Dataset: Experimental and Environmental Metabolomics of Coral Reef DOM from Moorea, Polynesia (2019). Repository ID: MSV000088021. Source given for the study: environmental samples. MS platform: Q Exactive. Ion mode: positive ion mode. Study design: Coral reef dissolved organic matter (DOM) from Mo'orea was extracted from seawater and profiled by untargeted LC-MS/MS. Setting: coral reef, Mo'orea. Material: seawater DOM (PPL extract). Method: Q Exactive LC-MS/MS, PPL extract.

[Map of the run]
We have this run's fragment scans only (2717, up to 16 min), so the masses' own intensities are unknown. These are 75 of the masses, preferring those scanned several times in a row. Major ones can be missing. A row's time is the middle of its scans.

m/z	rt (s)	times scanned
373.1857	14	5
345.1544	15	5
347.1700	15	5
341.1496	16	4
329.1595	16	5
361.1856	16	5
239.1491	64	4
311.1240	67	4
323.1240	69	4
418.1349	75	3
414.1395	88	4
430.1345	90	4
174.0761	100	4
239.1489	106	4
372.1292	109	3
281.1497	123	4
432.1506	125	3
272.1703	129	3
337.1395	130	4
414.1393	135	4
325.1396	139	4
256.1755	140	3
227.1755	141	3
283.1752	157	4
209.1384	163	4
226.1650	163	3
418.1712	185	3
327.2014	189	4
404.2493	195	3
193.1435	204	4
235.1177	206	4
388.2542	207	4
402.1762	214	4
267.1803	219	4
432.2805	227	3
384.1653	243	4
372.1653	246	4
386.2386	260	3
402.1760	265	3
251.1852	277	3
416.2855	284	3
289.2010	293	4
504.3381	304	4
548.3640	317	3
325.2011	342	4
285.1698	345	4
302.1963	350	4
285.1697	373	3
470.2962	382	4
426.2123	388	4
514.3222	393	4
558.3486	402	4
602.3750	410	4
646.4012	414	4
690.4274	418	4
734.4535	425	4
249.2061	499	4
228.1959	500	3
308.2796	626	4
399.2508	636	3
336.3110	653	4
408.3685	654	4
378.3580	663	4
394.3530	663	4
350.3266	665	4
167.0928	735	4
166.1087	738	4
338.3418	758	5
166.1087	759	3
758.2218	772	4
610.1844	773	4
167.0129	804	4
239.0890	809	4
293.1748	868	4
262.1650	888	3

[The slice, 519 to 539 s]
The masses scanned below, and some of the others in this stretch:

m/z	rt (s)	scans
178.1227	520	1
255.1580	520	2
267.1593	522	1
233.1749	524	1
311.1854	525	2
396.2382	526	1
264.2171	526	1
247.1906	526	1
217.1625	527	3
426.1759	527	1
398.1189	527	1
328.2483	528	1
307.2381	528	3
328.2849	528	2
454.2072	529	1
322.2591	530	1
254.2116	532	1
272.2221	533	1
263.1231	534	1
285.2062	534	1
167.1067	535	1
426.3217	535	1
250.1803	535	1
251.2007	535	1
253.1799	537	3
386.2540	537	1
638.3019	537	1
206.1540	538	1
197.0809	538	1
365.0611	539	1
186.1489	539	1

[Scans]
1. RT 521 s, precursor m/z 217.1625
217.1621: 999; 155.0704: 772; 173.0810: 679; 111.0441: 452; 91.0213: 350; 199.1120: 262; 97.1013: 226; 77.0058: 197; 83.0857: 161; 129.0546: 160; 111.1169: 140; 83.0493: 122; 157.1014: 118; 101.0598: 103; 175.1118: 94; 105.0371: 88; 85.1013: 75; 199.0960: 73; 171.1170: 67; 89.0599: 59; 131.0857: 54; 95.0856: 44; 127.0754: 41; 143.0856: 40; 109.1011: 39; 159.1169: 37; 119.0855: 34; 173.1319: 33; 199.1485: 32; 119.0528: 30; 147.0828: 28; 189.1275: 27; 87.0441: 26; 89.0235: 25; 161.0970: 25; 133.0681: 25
Tentative composition C12H25OS+. This scan alone may not settle the call.

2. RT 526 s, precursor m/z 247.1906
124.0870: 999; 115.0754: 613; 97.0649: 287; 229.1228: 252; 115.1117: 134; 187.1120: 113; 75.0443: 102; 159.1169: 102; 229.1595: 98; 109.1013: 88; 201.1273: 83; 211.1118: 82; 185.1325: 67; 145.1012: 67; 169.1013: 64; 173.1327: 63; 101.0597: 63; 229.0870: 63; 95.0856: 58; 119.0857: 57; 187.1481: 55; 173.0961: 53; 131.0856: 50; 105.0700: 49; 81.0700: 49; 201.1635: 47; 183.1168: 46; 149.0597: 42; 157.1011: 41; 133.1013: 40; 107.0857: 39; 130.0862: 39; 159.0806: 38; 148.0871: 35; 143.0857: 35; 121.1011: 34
The ion is C13H27O4+. Another ion of the same compound would help confirm this.

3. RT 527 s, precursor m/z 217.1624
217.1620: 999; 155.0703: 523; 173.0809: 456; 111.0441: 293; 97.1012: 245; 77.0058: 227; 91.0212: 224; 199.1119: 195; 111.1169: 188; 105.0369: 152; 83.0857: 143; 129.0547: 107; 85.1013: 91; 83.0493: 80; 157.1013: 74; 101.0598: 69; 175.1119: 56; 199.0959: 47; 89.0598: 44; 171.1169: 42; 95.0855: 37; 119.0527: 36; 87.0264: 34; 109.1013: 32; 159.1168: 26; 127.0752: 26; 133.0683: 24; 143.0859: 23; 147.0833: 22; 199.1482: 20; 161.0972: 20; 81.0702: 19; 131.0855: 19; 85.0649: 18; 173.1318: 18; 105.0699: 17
Tentative composition C12H25OS+. This scan alone may not settle the call.

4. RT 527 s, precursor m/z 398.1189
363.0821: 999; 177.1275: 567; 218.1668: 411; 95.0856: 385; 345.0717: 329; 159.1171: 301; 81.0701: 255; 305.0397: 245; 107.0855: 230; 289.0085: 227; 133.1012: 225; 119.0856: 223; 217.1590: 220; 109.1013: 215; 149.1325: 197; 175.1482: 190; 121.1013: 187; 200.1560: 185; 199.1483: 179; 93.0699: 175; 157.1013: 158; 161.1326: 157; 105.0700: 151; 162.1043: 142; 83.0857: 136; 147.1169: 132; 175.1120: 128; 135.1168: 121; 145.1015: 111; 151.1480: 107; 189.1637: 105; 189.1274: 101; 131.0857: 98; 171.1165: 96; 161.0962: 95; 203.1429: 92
Mass differences fit H2O + NH3 to 363.0821. Assigned product ions: 363.0821 C19H20ClO3S+, 345.0717 C19H18ClO2S+, 177.1275 C12H17O+, 159.1171 C12H15+, 95.0856 C7H11+, 81.0701 C6H9+. Tentative composition C19H25ClNO4S+. Estimated probability 0.51.

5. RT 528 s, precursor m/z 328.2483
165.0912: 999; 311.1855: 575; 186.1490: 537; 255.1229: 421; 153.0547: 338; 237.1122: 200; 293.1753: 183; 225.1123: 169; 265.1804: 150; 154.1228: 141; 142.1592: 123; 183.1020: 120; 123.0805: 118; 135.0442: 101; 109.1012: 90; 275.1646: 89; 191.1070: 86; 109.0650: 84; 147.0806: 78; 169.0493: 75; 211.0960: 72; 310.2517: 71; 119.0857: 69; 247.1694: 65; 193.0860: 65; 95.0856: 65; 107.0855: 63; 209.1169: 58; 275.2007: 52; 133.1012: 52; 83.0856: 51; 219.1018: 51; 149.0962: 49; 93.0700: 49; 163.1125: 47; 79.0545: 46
Fragments: 265.1804 C16H25O3+, 186.1490 C10H20NO2+, 165.0912 C10H13O2+, 154.1228 C9H16NO+, 153.0547 C8H9O3+, 142.1592 C9H20N+. Tentative composition C18H34NO4+. Estimated probability 0.57.

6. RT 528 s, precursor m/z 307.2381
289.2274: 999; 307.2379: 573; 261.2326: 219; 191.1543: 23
Mass differences fit H2O to 289.2274, CH2O2 to 261.2326. Fragment formulas: 289.2274 C18H29N2O+, 261.2326 C17H29N2+. C18H31N2O2+; most likely C18H30N2O2 as [M+H]+. No structure assigned. Estimated probability 0.80.

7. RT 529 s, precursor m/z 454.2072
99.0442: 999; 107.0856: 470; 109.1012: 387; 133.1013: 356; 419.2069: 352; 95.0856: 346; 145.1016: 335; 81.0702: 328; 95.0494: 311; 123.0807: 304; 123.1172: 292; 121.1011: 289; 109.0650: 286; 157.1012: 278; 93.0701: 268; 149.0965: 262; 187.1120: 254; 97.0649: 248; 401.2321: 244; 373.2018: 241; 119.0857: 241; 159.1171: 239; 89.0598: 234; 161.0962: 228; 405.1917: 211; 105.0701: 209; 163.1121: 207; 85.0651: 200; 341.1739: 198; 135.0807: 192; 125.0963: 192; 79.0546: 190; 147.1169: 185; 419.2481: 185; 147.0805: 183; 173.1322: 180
C22H32NO9+; most likely C22H28O9 as [M+NH4]+. No structure assigned. This scan alone may not settle the call. Estimated probability 0.76.

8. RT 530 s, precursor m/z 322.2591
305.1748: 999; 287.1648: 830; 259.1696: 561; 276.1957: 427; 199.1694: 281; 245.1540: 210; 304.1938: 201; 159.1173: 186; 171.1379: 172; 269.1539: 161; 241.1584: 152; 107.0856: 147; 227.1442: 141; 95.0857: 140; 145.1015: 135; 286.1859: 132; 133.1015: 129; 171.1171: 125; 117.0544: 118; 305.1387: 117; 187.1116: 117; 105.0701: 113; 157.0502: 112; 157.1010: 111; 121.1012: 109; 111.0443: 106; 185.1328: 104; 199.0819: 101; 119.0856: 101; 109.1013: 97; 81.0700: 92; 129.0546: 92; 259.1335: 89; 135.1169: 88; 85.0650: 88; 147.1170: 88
Low-mass fragments fit 121.1012 C9H13+, 117.0544 C5H9O3+, 107.0856 C8H11+, 105.0701 C8H9+, 95.0857 C7H11+.

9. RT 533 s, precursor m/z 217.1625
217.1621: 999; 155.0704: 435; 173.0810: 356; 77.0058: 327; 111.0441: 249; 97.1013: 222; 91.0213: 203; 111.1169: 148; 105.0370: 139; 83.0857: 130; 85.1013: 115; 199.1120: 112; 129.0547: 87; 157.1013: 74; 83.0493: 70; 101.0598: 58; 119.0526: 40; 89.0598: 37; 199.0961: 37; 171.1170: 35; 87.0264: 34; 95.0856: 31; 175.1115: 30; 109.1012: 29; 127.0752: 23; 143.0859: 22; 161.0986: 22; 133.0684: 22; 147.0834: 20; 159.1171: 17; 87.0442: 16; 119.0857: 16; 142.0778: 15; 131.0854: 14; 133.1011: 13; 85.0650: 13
Tentative composition C12H25OS+. This scan alone may not settle the call.

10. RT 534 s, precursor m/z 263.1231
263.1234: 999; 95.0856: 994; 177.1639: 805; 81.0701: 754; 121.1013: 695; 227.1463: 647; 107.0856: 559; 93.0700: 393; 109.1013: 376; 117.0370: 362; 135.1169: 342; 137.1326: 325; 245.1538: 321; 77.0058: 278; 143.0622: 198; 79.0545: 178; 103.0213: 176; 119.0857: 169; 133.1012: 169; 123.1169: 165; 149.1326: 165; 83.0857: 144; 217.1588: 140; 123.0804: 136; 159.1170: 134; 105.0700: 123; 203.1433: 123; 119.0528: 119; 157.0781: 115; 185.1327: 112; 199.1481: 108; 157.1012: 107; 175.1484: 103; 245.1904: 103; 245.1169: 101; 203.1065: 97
Mass differences fit HCl to 227.1463. Assigned product ions: 227.1463 C13H23OS+, 177.1639 C13H21+, 121.1013 C9H13+, 107.0856 C8H11+, 95.0856 C7H11+, 81.0701 C6H9+. Tentative composition C13H24ClOS+. Estimated probability 0.53.

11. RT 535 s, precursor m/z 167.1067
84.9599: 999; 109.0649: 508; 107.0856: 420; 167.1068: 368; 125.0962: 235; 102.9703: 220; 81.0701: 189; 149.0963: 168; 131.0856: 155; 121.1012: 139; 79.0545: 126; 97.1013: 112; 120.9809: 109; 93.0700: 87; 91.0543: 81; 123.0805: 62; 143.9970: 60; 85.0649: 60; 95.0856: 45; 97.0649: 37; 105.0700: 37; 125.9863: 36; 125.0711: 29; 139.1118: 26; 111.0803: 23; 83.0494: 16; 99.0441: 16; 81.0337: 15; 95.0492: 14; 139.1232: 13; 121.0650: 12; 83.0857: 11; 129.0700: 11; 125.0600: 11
Mass differences fit H2O to 149.0963, 2 H2O to 131.0856, C2H2O to 125.0962, C2H4O2 to 107.0856. Fragments: 125.0962 C8H13O+, 109.0649 C7H9O+, 107.0856 C8H11+, 81.0701 C6H9+. C10H15O2+; most likely C10H14O2 as [M+H]+. No structure assigned. Estimated probability 0.84.

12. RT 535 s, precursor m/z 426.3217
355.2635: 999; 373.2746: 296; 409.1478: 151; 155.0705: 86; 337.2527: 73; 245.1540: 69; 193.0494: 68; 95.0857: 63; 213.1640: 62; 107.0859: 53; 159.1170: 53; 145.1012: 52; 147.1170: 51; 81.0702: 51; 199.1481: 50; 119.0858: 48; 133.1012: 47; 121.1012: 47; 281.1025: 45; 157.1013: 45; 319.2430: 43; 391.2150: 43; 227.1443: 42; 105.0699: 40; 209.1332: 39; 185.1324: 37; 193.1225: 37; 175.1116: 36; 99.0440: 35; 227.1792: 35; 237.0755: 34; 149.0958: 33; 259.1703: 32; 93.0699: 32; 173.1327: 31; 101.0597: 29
Fragment formulas: 373.2746 C24H37O3+, 355.2635 C24H35O2+, 337.2527 C24H33O+, 213.1640 C16H21+, 107.0859 C8H11+, 95.0857 C7H11+. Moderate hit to cholic acid, CC(CCC(=O)O)C1CCC2C3C(O)CC4CC(O)CCC4(C)C3CC(O)C12C; C24H40O5 as [M+NH4]+. The formula is firmer than the structure.

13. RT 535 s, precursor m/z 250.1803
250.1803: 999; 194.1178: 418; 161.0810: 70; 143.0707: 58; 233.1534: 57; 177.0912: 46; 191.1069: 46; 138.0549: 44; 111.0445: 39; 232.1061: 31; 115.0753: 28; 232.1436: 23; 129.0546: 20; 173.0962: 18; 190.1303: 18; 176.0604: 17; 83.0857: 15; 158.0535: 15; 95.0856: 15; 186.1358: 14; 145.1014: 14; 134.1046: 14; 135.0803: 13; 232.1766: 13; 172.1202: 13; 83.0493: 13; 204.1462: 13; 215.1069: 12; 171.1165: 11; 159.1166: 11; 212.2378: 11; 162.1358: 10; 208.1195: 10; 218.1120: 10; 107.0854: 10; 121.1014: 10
Mass differences fit NH3 to 233.1534, C4H8 to 194.1178, C3H9N to 191.1069. Fragments: 233.1534 C15H21O2+, 194.1178 C11H16NO2+. C15H24NO2+; most likely C15H23NO2 as [M+H]+. No structure assigned. Estimated probability 0.84.

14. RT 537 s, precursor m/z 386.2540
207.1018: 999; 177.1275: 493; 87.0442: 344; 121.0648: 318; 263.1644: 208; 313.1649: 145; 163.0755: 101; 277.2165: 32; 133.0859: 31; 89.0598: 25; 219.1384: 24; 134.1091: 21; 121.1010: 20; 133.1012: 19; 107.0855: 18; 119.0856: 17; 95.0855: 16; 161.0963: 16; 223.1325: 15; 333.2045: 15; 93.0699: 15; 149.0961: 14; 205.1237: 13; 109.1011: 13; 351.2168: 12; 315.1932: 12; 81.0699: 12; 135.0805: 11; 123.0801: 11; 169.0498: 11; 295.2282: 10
Assigned product ions: 313.1649 C16H25O6+, 207.1018 C12H15O3+, 177.1275 C12H17O+, 163.0755 C10H11O2+, 121.0648 C8H9O+, 87.0442 C4H7O2+. Likely Cc1cc(CCC(=O)OCCOCCOCCO)cc(C(C)(C)C)c1O (C20H32O6, [M+NH4]+). Estimated probability 0.80. Likely class: Benzene and substituted derivatives.
Ranked candidates for C20H32O6 [M+NH4]+:
  Cc1cc(CCC(=O)OCCOCCOCCO)cc(C(C)(C)C)c1O, p=0.80
  something else, p=0.20

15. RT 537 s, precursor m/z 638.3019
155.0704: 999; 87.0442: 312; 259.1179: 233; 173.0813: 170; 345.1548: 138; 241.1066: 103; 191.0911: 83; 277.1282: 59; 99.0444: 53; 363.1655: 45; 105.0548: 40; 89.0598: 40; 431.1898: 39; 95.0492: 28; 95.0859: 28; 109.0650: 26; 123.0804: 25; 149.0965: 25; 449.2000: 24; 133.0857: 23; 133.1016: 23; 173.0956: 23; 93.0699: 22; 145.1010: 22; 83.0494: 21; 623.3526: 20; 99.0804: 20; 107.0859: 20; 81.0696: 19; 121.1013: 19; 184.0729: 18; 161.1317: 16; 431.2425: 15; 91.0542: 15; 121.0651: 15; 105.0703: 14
Fragments: 155.0704 C8H11O3+, 87.0442 C4H7O2+. Likely CC(O)CC(=O)OC(C)CC(=O)OC(C)CC(=O)OC(C)CC(=O)OC(C)CC(=O)OC(C)CC(=O)OC(C)CC(=O)O (C28H44O15, [M+NH4]+). Estimated probability 0.73.
Ranked candidates for C28H44O15 [M+NH4]+:
  CC(O)CC(=O)OC(C)CC(=O)OC(C)CC(=O)OC(C)CC(=O)OC(C)CC(=O)OC(C)CC(=O)OC(C)CC(=O)O, p=0.73
  something else, p=0.27

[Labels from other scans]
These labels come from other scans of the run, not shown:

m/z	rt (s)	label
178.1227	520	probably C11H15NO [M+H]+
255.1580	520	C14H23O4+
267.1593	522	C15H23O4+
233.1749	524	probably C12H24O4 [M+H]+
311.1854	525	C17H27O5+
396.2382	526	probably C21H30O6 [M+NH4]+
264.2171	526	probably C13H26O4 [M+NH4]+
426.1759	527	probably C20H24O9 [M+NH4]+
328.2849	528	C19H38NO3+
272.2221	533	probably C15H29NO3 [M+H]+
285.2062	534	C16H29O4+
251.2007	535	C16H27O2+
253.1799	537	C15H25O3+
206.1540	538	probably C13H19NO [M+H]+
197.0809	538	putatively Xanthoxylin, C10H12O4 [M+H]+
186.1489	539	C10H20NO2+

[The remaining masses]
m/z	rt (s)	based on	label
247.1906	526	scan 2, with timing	probably [M+H]+ of the molecule that gives 264.2171 (C13H26O4)
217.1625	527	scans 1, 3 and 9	tentatively C12H25OS+
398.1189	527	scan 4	tentatively C19H25ClNO4S+
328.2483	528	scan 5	tentatively C18H34NO4+
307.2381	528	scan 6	probably C18H30N2O2 [M+H]+
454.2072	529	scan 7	probably C22H28O9 [M+NH4]+
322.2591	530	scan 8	not assigned
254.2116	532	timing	probably [M+H-H2O]+ of the molecule that gives 272.2221 (C15H29NO3)
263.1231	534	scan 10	tentatively C13H24ClOS+
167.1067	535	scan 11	probably C10H14O2 [M+H]+
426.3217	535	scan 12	tentatively cholic acid or an isomer, C24H40O5 [M+NH4]+
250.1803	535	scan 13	probably C15H23NO2 [M+H]+
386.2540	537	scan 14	likely Cc1cc(CCC(=O)OCCOCCOCCO)cc(C(C)(C)C)c1O, C20H32O6 [M+NH4]+, usually a lab contaminant
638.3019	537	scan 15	likely CC(O)CC(=O)OC(C)CC(=O)OC(C)CC(=O)OC(C)CC(=O)OC(C)CC(=O)OC(C)CC(=O)OC(C)CC(=O)O, C28H44O15 [M+NH4]+, usually a lab contaminant
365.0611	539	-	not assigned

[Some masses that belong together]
- At 526 s, 2 masses probably come from one molecule, C13H26O4: 264.2171 [M+NH4]+ and 247.1906 [M+H]+.
- At 533 s, 2 masses probably come from one molecule, C15H29NO3: 272.2221 [M+H]+ and 254.2116 [M+H-H2O]+.